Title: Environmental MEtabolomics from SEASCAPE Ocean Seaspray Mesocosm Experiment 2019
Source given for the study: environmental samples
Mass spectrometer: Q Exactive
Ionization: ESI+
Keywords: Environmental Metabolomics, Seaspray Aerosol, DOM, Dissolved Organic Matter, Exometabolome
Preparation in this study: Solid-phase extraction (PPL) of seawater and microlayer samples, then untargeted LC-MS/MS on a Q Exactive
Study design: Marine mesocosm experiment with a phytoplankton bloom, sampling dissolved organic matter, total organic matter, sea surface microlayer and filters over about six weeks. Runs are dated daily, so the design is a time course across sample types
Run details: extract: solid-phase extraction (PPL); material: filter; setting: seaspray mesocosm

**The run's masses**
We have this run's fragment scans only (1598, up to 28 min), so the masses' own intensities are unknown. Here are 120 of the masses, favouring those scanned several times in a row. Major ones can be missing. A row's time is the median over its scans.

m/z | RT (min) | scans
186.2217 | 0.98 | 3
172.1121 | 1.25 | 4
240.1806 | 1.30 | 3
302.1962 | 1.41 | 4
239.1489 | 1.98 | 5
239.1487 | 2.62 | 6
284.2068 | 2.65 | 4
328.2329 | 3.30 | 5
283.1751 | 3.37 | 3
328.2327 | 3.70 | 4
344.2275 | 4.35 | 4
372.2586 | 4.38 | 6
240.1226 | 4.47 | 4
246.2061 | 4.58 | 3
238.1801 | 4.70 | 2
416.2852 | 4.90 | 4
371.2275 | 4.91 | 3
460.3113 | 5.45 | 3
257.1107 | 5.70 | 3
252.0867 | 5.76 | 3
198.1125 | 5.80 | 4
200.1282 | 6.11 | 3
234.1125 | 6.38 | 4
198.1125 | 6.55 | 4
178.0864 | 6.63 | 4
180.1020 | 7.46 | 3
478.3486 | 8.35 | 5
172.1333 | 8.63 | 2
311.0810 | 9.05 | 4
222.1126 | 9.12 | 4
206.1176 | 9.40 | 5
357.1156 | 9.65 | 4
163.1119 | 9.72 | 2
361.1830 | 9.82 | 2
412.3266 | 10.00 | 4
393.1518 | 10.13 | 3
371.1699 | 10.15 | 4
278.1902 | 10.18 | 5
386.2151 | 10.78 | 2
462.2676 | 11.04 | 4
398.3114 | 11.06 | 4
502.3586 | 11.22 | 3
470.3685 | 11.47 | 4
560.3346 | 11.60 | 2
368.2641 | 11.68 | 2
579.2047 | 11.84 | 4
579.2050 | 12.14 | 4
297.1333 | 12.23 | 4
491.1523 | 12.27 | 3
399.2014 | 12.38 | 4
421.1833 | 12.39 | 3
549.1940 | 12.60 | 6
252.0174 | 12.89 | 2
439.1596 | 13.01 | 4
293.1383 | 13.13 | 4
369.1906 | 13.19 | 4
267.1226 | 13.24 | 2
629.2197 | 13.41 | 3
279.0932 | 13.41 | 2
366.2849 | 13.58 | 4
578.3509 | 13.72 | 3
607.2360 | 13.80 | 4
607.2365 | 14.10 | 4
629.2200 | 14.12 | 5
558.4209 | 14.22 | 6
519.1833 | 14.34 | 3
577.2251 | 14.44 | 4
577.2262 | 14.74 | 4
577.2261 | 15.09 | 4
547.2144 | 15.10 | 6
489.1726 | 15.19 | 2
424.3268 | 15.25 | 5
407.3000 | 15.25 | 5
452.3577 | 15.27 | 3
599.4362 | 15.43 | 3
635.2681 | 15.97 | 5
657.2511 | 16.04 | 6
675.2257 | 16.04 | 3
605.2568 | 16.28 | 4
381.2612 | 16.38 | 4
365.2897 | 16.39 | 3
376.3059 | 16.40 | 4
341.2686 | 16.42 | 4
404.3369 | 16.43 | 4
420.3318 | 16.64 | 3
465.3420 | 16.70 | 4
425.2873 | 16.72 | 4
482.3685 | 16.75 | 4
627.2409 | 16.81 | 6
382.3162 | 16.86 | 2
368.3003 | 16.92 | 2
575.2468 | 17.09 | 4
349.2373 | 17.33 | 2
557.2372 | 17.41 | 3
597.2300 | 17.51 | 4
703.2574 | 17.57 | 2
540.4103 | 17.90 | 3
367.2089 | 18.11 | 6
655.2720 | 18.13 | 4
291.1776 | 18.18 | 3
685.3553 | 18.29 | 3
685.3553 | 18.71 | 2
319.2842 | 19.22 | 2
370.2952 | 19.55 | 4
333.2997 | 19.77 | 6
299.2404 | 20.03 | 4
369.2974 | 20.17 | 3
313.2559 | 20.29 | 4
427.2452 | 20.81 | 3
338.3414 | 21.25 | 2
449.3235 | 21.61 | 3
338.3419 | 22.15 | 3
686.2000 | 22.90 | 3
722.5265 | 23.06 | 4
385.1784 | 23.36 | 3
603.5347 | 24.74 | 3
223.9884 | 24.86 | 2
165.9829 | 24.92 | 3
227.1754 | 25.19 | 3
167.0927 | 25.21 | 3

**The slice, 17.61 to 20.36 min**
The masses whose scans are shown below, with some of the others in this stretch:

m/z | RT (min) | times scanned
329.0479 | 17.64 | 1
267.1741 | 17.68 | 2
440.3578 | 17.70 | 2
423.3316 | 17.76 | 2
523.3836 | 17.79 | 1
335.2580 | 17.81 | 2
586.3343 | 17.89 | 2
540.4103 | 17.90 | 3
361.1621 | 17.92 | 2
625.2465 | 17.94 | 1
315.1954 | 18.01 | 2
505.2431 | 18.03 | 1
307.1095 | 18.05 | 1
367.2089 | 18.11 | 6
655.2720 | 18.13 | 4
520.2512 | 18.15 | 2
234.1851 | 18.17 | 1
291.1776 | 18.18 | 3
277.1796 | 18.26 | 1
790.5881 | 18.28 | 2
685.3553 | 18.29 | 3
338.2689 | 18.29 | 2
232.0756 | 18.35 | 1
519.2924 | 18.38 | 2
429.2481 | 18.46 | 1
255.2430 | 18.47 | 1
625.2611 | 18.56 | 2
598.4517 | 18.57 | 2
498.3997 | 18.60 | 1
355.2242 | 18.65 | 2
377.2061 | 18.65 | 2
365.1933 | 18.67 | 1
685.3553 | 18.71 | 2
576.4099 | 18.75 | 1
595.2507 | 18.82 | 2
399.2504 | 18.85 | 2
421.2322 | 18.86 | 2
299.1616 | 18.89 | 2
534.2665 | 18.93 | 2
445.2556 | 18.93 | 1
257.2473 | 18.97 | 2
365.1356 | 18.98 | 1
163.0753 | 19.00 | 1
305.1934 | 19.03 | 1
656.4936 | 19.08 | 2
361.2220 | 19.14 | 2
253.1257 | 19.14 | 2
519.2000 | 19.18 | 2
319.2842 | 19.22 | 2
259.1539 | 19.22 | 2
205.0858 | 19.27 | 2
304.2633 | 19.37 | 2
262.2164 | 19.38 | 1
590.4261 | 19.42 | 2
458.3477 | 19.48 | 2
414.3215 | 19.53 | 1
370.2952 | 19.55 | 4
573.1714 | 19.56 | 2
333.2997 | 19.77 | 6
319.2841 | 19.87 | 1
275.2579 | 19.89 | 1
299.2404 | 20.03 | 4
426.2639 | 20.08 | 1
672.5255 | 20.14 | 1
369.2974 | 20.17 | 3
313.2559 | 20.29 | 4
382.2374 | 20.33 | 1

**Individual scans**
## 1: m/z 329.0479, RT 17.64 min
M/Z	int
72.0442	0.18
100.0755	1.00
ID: Small ions: 100.0755 C5H10NO+, 72.0442 C3H6NO+. Formula candidates: C16H11FN2O3P+, score 0.29. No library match.

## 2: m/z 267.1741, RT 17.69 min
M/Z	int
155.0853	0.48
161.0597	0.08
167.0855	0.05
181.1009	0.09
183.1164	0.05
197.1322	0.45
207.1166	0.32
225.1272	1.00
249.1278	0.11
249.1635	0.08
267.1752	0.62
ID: Composition C19H23O+; not identified further. Confidence 1.00.
Fragment ions:
- 155.0853 C12H11+ (loss of C7H12O)
- 167.0855 C13H11+ (loss of C6H12O)
- 181.1009 C14H13+ (loss of C5H10O)
- 183.1164 C14H15+ (loss of C5H8O)
- 197.1322 C15H17+ (loss of C4H6O)
- 207.1166 C16H15+ (loss of C3H8O)
- 225.1272 C16H17O+ (loss of C3H6)
- 249.1635 C19H21+ (loss of H2O)
- 267.1752 precursor

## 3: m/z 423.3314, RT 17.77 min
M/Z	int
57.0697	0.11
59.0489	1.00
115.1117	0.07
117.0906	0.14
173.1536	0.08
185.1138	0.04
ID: Composition C22H47O7+; not identified further. Confidence 0.99. Likely class: Organooxygen compounds.
Fragment ions:
- 57.0697 C4H9+
- 59.0489 C3H7O+
- 115.1117 C7H15O+
- 117.0906 C6H13O2+
- 173.1536 C10H21O2+
Possible structures for C22H46O7 [M+H]+ (probability):
- CCCCOCC(C)OCC(C)OCC(C)OCC(C)OCC(C)OCC(C)O: 23%
- CCCCOC(C)COC(C)COC(C)COC(C)COC(C)COC(C)CO: 6%
- CC(C)COC(C)COC(C)COC(C)COC(C)COC(C)COC(C)CO: 5%
- something else: 66%

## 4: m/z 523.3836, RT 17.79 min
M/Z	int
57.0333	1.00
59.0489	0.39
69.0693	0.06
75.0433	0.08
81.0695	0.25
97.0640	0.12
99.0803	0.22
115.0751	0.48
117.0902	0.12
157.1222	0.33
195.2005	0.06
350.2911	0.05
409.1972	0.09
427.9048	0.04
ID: Likely formula C27H54O9 ([M+H]+, ion C27H55O9+). Confidence 0.91. Likely class: Organooxygen compounds.
Fragment ions:
- 57.0333 C3H5O+
- 59.0489 C3H7O+
- 69.0693 C5H9+
- 75.0433 C3H7O2+
- 81.0695 C6H9+
- 97.0640 C6H9O+
- 99.0803 C6H11O+
- 115.0751 C6H11O2+
- 117.0902 C6H13O2+
- 157.1222 C9H17O2+
Possible structures (probability):
- PPG (9), CC(O)COC(C)COC(C)COC(C)COC(C)COC(C)COC(C)COC(C)COC(C)CO as [M+H-H2O]+: 16%
- C=CCOCC(C)OCC(C)OCC(C)OCC(C)OCC(C)OCC(C)OCC(C)OCC(C)O as [M+H]+ (in silico): 14%
- C=CCOC(C)COC(C)COC(C)COC(C)COC(C)COC(C)COC(C)COC(C)CO as [M+H]+ (in silico): 3%
- something else: 67%

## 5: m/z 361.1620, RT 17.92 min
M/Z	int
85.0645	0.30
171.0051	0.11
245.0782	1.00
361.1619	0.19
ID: Likely formula C18H26O6 ([M+Na]+, ion C18H26NaO6+). Confidence 0.99. Likely class: Benzene and substituted derivatives.
Fragment ions:
- 85.0645 C5H9O+
- 245.0782 C12H14NaO4+ (loss of C6H12O2)
- 361.1619 precursor

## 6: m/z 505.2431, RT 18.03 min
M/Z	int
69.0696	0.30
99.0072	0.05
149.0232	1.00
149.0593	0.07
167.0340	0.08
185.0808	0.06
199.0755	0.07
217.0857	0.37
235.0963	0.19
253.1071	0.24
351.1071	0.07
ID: Best ion formula, uncertain: C27H37O9+. Confidence 0.64.
Fragment ions:
- 69.0696 C5H9+
- 99.0072 C4H3O3+
- 149.0232 C8H5O3+
- 149.0593 C9H9O2+
- 167.0340 C8H7O4+
- 185.0808 C9H13O4+
- 199.0755 C13H11O2+
- 217.0857 C13H13O3+
- 235.0963 C13H15O4+
- 253.1071 C13H17O5+
- 351.1071 C17H19O8+ (loss of C10H18O)

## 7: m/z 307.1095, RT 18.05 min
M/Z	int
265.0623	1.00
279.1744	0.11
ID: Best ion formula, uncertain: C18H20KO2+. Another ion of the same compound would help confirm this. Confidence 0.57.
Fragment ions:
- 265.0623 C15H14KO2+ (loss of C3H6)

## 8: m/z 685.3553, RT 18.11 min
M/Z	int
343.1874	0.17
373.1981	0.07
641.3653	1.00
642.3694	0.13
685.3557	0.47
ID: Likely formula C36H54O11 ([M+Na]+, ion C36H54NaO11+). Confidence 0.94.
Fragment ions:
- 343.1874 C19H28NaO4+
- 373.1981 C20H30NaO5+
- 641.3653 C35H54NaO9+ (loss of CO2)
- 685.3557 precursor

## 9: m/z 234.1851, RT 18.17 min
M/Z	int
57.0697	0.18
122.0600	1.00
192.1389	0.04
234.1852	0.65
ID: Likely formula C15H23NO ([M+H]+, ion C15H24NO+). Confidence 0.85.
Fragment ions:
- 57.0697 C4H9+ (loss of C11H15NO)
- 122.0600 C7H8NO+ (loss of C8H16)
- 192.1389 C12H18NO+ (loss of C3H6)
- 234.1852 precursor

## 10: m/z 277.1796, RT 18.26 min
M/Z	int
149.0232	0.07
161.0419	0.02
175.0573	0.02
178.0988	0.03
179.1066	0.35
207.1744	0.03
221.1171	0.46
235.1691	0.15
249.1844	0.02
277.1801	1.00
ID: Composition C17H25O3+; not identified further. Confidence 1.00.
Fragment ions:
- 149.0232 C8H5O3+ (loss of C9H20)
- 179.1066 C11H15O2+ (loss of C6H10O)
- 207.1744 C14H23O+ (loss of C3H2O2)
- 221.1171 C13H17O3+ (loss of C4H8)
- 235.1691 C15H23O2+ (loss of C2H2O)
- 249.1844 C16H25O2+ (loss of CO)
- 277.1801 precursor

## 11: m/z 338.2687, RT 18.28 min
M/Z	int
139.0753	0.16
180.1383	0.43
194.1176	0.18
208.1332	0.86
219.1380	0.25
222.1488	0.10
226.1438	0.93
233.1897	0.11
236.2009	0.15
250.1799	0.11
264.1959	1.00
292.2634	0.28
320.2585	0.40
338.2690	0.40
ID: Likely formula C20H35NO3 ([M+H]+, ion C20H36NO3+). Confidence 0.83.
Fragment ions:
- 139.0753 C8H11O2+ (loss of C12H25NO)
- 180.1383 C11H18NO+ (loss of C9H18O2)
- 194.1176 C11H16NO2+ (loss of C9H20O)
- 208.1332 C12H18NO2+ (loss of C8H18O)
- 222.1488 C13H20NO2+ (loss of C7H16O)
- 226.1438 C12H20NO3+ (loss of C8H16)
- 233.1897 C16H25O+ (loss of C4H11NO2)
- 236.2009 C15H26NO+ (loss of C5H10O2)
- 250.1799 C15H24NO2+ (loss of C5H12O)
- 264.1959 C16H26NO2+ (loss of C4H10O)
- 292.2634 C19H34NO+ (loss of CH2O2)
- 320.2585 C20H34NO2+ (loss of H2O)
- 338.2690 precursor

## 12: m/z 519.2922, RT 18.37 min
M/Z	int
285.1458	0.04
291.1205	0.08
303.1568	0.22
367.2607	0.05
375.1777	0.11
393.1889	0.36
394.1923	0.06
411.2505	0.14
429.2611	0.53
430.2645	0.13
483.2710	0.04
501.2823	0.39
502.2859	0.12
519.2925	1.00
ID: Likely formula C27H44O8 ([M+Na]+, ion C27H44NaO8+). Confidence 0.97.
Fragment ions:
- 285.1458 C16H22NaO3+
- 291.1205 C14H20NaO5+
- 303.1568 C16H24NaO4+
- 367.2607 C23H36NaO2+ (loss of C4H8O6)
- 375.1777 C19H28NaO6+ (loss of C8H16O2)
- 393.1889 C19H30NaO7+ (loss of C8H14O)
- 411.2505 C24H36NaO4+ (loss of C3H8O4)
- 429.2611 C24H38NaO5+ (loss of C3H6O3)
- 501.2823 C27H42NaO7+ (loss of H2O)
- 519.2925 precursor

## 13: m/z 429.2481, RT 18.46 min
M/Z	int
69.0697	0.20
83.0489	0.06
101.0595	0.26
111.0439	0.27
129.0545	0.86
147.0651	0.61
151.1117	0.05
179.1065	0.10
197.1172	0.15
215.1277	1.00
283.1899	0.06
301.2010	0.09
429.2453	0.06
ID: Composition C22H37O8+; not identified further. Confidence 0.99.
Fragment ions:
- 69.0697 C5H9+
- 83.0489 C5H7O+
- 101.0595 C5H9O2+
- 111.0439 C6H7O2+
- 129.0545 C6H9O3+
- 147.0651 C6H11O4+
- 151.1117 C10H15O+
- 179.1065 C11H15O2+
- 197.1172 C11H17O3+
- 215.1277 C11H19O4+
- 283.1899 C16H27O4+ (loss of C6H10O4)
- 301.2010 C16H29O5+ (loss of C6H8O3)
- 429.2453 precursor

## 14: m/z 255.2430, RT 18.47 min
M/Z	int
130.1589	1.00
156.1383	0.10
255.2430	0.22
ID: Likely formula C15H30N2O ([M+H]+, ion C15H31N2O+). Confidence 0.99. Likely class: Organic carbonic acids and derivatives.
Fragment ions:
- 130.1589 C8H20N+ (loss of C7H11NO)
- 156.1383 C9H18NO+ (loss of C6H13N)
- 255.2430 precursor
Possible structures for C15H30N2O [M+H]+ (probability):
- 1,1-dibutyl-3-cyclohexylurea, CCCCN(CCCC)C(=O)NC1CCCCC1: 32%
- 3-cyclohexyl-1,1-bis(2-methylpropyl)urea, CC(C)CN(CC(C)C)C(=O)NC1CCCCC1: 17%
- something else: 51%

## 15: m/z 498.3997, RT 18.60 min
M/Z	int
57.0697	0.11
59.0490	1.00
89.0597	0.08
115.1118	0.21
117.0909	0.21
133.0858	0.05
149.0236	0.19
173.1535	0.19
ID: Likely formula C25H52O8 ([M+NH4]+, ion C25H56NO8+). Confidence 0.93. Likely class: Organooxygen compounds.
Fragment ions:
- 57.0697 C4H9+
- 59.0490 C3H7O+
- 89.0597 C4H9O2+
- 115.1118 C7H15O+
- 117.0909 C6H13O2+
- 133.0858 C6H13O3+
- 173.1535 C10H21O2+
Possible structures for C25H52O8 [M+NH4]+ (probability):
- CCCCOCC(C)OCC(C)OCC(C)OCC(C)OCC(C)OCC(C)OCC(C)O: 36%
- CCCCOC(C)COC(C)COC(C)COC(C)COC(C)COC(C)COC(C)CO: 7%
- CCC(C)OCC(C)OCC(C)OCC(C)OCC(C)OCC(C)OCC(C)OCC(C)O: 5%
- CC(C)COC(C)COC(C)COC(C)COC(C)COC(C)COC(C)COC(C)CO: 4%
- something else: 48%

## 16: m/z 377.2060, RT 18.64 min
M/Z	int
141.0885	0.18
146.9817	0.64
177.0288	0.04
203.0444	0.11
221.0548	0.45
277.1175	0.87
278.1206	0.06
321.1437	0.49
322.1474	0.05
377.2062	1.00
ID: Likely formula C16H35O6P ([M+Na]+, ion C16H35NaO6P+). Confidence 0.99.
Fragment ions:
- 141.0885 C6H14NaO2+
- 146.9817 C2H5NaO4P+
- 177.0288 C4H11NaO4P+
- 203.0444 C6H13NaO4P+ (loss of C10H22O2)
- 221.0548 C6H15NaO5P+ (loss of C10H20O)
- 277.1175 C10H23NaO5P+ (loss of C6H12O)
- 321.1437 C12H27NaO6P+ (loss of C4H8)
- 377.2062 precursor
Possible structures for C16H35O6P [M+Na]+ (probability):
- CCCCOCCOP(=O)(OCCCC)OCCOCCCC (in silico): 22%
- something else: 78%

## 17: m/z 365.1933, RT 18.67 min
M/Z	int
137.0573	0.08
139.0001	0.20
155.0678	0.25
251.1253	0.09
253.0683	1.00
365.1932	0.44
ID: Likely formula C18H30O6 ([M+Na]+, ion C18H30NaO6+). Confidence 0.77.
Fragment ions:
- 137.0573 C6H10NaO2+
- 139.0001 C4H4NaO4+
- 155.0678 C6H12NaO3+
- 251.1253 C12H20NaO4+ (loss of C6H10O2)
- 253.0683 C10H14NaO6+ (loss of C8H16)
- 365.1932 precursor
Possible structures for C18H30O6 [M+Na]+ (probability):
- 7,8,15,16,23,24-hexaoxatrispiro[5.2.59.2.517.26]tetracosane, C1CCC2(CC1)OOC1(CCCCC1)OOC1(CCCCC1)OO2: 14%
- tris(2-methylpropyl) (E)-prop-1-ene-1,2,3-tricarboxylate, CC(C)COC(=O)C=C(CC(=O)OCC(C)C)C(=O)OCC(C)C: 4%
- something else: 82%

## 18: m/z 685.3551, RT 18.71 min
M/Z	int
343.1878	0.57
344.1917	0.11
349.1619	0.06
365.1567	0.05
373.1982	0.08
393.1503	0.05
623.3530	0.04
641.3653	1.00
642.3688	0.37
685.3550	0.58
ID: Likely formula C36H54O11 ([M+Na]+, ion C36H54NaO11+). Confidence 0.95.
Fragment ions:
- 343.1878 C19H28NaO4+
- 349.1619 C17H26NaO6+
- 365.1567 C17H26NaO7+
- 373.1982 C20H30NaO5+
- 393.1503 C18H26NaO8+
- 623.3530 C35H52NaO8+ (loss of CH2O3)
- 641.3653 C35H54NaO9+ (loss of CO2)
- 685.3550 precursor

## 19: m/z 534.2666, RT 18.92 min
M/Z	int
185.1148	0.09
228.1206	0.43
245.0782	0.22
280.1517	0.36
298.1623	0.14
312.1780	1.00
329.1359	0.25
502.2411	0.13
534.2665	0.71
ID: Losses from the precursor: CH4O to 502.2411. Formula candidates: C26H41NNaO9+, score 0.18. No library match.

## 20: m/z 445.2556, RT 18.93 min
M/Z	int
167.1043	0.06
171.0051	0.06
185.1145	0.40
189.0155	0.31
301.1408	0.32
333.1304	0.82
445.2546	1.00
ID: Likely formula C24H38O6 ([M+Na]+, ion C24H38NaO6+). Confidence 0.99.
Fragment ions:
- 167.1043 C8H16NaO2+
- 185.1145 C8H18NaO3+
- 189.0155 C8H6NaO4+
- 301.1408 C16H22NaO4+ (loss of C8H16O2)
- 333.1304 C16H22NaO6+ (loss of C8H16)
- 445.2546 precursor

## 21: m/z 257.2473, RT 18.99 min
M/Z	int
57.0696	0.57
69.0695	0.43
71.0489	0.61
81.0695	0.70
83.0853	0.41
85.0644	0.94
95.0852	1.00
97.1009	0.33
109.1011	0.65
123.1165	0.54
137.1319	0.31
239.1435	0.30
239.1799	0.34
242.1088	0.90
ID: Likely formula C16H32O2 ([M+H]+, ion C16H33O2+). Confidence 0.84.
Fragment ions:
- 57.0696 C4H9+
- 69.0695 C5H9+ (loss of C11H24O2)
- 71.0489 C4H7O+ (loss of C12H26O)
- 81.0695 C6H9+
- 83.0853 C6H11+ (loss of C10H22O2)
- 85.0644 C5H9O+ (loss of C11H24O)
- 95.0852 C7H11+
- 97.1009 C7H13+ (loss of C9H20O2)
- 109.1011 C8H13+
- 123.1165 C9H15+
- 137.1319 C10H17+

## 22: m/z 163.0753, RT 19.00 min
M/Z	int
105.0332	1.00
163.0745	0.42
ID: Likely formula C10H10O2 ([M+H]+, ion C10H11O2+). Confidence 0.96.
Fragment ions:
- 105.0332 C7H5O+ (loss of C3H6O)
- 163.0745 precursor
Possible structures for C10H10O2 [M+H]+ (probability):
- Allyl benzoate, C=CCOC(=O)c1ccccc1: 35%
- Benzoylacetone, CC(=O)CC(=O)c1ccccc1: 14%
- 5-methylidene-4-oxatricyclo[5.2.1.02,6]dec-8-en-3-one, C=C1OC(=O)C2C3C=CC(C3)C12: 12%
- something else: 39%

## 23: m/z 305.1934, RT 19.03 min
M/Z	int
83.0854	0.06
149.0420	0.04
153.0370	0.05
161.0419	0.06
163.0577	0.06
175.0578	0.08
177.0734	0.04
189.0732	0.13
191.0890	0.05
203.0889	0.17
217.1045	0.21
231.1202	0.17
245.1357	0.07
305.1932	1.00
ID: Best ion formula, uncertain: C19H29OS+. Confidence 0.82.
Fragment ions:
- 83.0854 C6H11+
- 149.0420 C9H9S+ (loss of C10H20O)
- 153.0370 C8H9OS+ (loss of C11H20)
- 161.0419 C10H9S+ (loss of C9H20O)
- 163.0577 C10H11S+ (loss of C9H18O)
- 175.0578 C11H11S+ (loss of C8H18O)
- 177.0734 C11H13S+ (loss of C8H16O)
- 189.0732 C12H13S+ (loss of C7H16O)
- 191.0890 C12H15S+ (loss of C7H14O)
- 203.0889 C13H15S+ (loss of C6H14O)
- 217.1045 C14H17S+ (loss of C5H12O)
- 231.1202 C15H19S+ (loss of C4H10O)
- 245.1357 C16H21S+ (loss of C3H8O)
- 305.1932 precursor

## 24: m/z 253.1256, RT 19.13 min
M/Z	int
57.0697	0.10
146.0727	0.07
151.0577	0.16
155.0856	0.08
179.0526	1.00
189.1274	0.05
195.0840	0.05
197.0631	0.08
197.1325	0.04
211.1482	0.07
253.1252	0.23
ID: Composition C14H21O2S+; not identified further. Confidence 0.96.
Fragment ions:
- 57.0697 C4H9+ (loss of C10H12O2S)
- 151.0577 C9H11S+ (loss of C5H10O2)
- 155.0856 C12H11+
- 179.0526 C10H11OS+ (loss of C4H10O)
- 189.1274 C13H17O+ (loss of CH4OS)
- 195.0840 C11H15OS+ (loss of C3H6O)
- 197.0631 C10H13O2S+ (loss of C4H8)
- 253.1252 precursor

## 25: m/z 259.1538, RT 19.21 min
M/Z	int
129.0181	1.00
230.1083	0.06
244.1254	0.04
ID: Likely formula C13H22O5 ([M+H]+, ion C13H23O5+). Confidence 0.94. Likely class: Keto acids and derivatives.
Fragment ions:
- 129.0181 C5H5O4+ (loss of C8H18O)
Possible structures for C13H22O5 [M+H]+ (probability):
- bis(2-methylpropyl) 3-oxopentanedioate, CC(C)COC(=O)CC(=O)CC(=O)OCC(C)C: 13%
- dibutyl 3-oxopentanedioate, CCCCOC(=O)CC(=O)CC(=O)OCCCC: 8%
- dibutyl 2-acetylpropanedioate, CCCCOC(=O)C(C(C)=O)C(=O)OCCCC: 6%
- bis(2-methylpropyl) 2-acetylpropanedioate, CC(=O)C(C(=O)OCC(C)C)C(=O)OCC(C)C: 5%
- something else: 68%

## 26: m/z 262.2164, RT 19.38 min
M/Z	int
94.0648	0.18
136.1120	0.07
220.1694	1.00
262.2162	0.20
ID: Likely formula C17H27NO ([M+H]+, ion C17H28NO+). Confidence 1.00.
Fragment ions:
- 94.0648 C6H8N+ (loss of C11H20O)
- 136.1120 C9H14N+ (loss of C8H14O)
- 220.1694 C14H22NO+ (loss of C3H6)
- 262.2162 precursor
Possible structures for C17H27NO [M+H]+ (probability):
- N-(4-propan-2-ylphenyl)octanamide, CCCCCCCC(=O)Nc1ccc(C(C)C)cc1: 34%
- N-(2-propan-2-ylphenyl)octanamide, CCCCCCCC(=O)Nc1ccccc1C(C)C: 5%
- something else: 61%

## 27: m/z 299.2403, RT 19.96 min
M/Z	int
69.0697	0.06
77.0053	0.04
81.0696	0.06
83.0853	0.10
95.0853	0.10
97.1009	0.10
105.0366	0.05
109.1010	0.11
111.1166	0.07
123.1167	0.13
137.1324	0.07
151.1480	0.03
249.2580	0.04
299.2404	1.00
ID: Likely formula C18H34OS ([M+H]+, ion C18H35OS+). Confidence 0.90.
Fragment ions:
- 69.0697 C5H9+
- 77.0053 C2H5OS+
- 81.0696 C6H9+
- 83.0853 C6H11+
- 95.0853 C7H11+
- 97.1009 C7H13+
- 105.0366 C4H9OS+ (loss of C14H26)
- 109.1010 C8H13+ (loss of C10H22OS)
- 111.1166 C8H15+ (loss of C10H20OS)
- 123.1167 C9H15+ (loss of C9H20OS)
- 137.1324 C10H17+ (loss of C8H18OS)
- 151.1480 C11H19+ (loss of C7H16OS)
- 249.2580 C18H33+ (loss of H2OS)
- 299.2404 precursor

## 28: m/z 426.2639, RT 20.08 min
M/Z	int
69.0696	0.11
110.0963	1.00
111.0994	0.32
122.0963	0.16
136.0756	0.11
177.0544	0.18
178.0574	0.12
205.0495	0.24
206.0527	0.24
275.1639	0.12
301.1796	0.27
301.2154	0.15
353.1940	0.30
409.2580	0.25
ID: Best ion formula, uncertain: C26H36NO4+. Confidence 0.51.
Fragment ions:
- 69.0696 C5H9+
- 110.0963 C7H12N+
- 122.0963 C8H12N+
- 136.0756 C8H10NO+
- 177.0544 C10H9O3+
- 205.0495 C11H9O4+
- 275.1639 C17H23O3+ (loss of C9H13NO)
- 301.1796 C19H25O3+ (loss of C7H11NO)
- 301.2154 C20H29O2+ (loss of C6H7NO2)

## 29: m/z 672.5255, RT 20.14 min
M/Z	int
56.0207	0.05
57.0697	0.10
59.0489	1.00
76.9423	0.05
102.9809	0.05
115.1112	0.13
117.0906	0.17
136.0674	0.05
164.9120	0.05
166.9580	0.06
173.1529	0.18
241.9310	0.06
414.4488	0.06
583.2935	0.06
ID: Composition C34H74NO11+; not identified further. Another ion of the same compound would help confirm this. Confidence 0.93.
Fragment ions:
- 57.0697 C4H9+
- 59.0489 C3H7O+
- 115.1112 C7H15O+
- 117.0906 C6H13O2+
- 173.1529 C10H21O2+

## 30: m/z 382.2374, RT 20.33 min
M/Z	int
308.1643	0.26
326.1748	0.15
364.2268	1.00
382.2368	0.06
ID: Likely formula C24H31NO3 ([M+H]+, ion C24H32NO3+). Confidence 0.98.
Fragment ions:
- 308.1643 C20H22NO2+ (loss of C4H10O)
- 326.1748 C20H24NO3+ (loss of C4H8)
- 364.2268 C24H30NO2+ (loss of H2O)
- 382.2368 precursor
Possible structures for C24H31NO3 [M+H]+ (probability):
- CC(C)=CC1CC(C)C2CCC(C)c3c2c1c(C)c1nc(CCC(=O)O)oc31: 25%
- something else: 75%

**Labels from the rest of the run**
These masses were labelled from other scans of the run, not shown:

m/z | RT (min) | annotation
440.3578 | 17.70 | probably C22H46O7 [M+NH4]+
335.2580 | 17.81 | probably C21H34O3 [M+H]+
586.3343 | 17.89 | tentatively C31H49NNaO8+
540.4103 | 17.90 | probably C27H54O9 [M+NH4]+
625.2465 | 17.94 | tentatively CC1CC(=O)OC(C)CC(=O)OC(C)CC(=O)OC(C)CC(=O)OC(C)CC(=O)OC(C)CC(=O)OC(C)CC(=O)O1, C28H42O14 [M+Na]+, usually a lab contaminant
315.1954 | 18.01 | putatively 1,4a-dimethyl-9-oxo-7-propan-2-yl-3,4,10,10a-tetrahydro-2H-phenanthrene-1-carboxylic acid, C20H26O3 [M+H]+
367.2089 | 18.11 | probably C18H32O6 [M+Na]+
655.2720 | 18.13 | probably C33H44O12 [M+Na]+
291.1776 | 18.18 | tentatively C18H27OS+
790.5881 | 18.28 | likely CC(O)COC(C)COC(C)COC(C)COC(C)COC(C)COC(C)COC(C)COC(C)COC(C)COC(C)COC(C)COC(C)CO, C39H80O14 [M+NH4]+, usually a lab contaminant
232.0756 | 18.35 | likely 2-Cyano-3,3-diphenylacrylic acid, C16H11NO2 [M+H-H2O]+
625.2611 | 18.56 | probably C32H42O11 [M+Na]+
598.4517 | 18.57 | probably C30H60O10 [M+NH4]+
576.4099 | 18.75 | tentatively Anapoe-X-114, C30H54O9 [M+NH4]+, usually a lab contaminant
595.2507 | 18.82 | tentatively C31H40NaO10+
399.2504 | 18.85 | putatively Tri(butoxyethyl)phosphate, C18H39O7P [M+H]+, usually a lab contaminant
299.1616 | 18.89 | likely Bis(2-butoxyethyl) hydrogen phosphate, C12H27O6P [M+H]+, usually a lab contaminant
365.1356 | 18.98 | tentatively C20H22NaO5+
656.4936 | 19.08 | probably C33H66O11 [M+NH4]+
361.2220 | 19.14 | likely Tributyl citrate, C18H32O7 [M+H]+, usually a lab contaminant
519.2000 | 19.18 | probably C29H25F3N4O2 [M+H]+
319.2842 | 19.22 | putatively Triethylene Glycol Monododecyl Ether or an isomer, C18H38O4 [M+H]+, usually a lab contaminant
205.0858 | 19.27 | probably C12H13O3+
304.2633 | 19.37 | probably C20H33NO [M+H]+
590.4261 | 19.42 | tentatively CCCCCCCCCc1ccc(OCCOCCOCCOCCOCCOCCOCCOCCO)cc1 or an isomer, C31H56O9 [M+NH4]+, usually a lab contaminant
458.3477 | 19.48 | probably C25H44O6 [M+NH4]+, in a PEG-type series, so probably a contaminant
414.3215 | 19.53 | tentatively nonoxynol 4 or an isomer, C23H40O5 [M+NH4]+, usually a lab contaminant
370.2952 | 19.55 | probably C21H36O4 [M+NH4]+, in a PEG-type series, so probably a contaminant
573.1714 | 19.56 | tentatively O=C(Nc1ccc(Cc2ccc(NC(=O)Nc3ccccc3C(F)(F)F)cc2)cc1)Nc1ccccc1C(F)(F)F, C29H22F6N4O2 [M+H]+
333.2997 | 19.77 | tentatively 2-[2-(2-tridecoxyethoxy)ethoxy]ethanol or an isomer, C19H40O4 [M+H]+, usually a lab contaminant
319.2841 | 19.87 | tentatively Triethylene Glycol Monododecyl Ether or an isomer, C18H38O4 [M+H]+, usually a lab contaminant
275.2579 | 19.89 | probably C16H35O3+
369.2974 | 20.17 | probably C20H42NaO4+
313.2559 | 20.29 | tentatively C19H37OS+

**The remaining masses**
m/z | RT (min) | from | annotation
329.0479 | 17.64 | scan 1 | not assigned
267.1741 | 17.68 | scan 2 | C19H23O+
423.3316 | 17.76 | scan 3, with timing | probably [M+H]+ of the molecule that gives 440.3578 (C22H46O7)
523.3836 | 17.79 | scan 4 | probably C27H54O9 [M+H]+
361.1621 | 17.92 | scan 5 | probably C18H26O6 [M+Na]+
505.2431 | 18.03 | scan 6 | tentatively C27H37O9+
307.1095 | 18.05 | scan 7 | tentatively C18H20KO2+
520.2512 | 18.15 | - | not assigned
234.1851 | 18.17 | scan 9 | probably C15H23NO [M+H]+
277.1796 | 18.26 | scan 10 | C17H25O3+
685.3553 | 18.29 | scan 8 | probably C36H54O11 [M+Na]+
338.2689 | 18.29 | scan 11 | probably C20H35NO3 [M+H]+
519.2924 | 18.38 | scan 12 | probably C27H44O8 [M+Na]+
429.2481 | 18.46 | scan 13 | C22H37O8+
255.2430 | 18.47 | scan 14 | probably C15H30N2O [M+H]+
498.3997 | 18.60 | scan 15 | probably C25H52O8 [M+NH4]+
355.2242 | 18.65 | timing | probably [M+H]+ of the molecule that gives 377.2061 (C16H35O6P)
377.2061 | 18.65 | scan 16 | probably C16H35O6P [M+Na]+
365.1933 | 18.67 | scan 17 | probably C18H30O6 [M+Na]+
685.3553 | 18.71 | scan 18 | probably C36H54O11 [M+Na]+
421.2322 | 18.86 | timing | probably [M+Na]+ of the molecule that gives 399.2504 (putatively Tri(butoxyethyl)phosphate), usually a lab contaminant
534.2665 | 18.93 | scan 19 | not assigned
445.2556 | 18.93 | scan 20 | probably C24H38O6 [M+Na]+
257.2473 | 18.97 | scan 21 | probably C16H32O2 [M+H]+
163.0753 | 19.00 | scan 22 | probably C10H10O2 [M+H]+
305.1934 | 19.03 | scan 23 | tentatively C19H29OS+
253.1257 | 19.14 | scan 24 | C14H21O2S+
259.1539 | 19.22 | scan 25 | probably C13H22O5 [M+H]+
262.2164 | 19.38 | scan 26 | probably C17H27NO [M+H]+
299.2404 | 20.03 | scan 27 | probably C18H34OS [M+H]+
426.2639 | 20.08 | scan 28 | tentatively C26H36NO4+
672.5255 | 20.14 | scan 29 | probably C34H74NO11+
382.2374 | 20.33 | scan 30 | probably C24H31NO3 [M+H]+

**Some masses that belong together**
- At 17.70 min, 2 masses probably come from one molecule, C22H46O7: 440.3578 [M+NH4]+ and 423.3316 [M+H]+.
- At 18.65 min, 2 masses probably come from one molecule, C16H35O6P: 377.2061 [M+Na]+ and 355.2242 [M+H]+.
- At 18.85 min, 2 masses probably come from one molecule, putatively Tri(butoxyethyl)phosphate (C18H39O7P), usually a lab contaminant: 399.2504 [M+H]+ and 421.2322 [M+Na]+.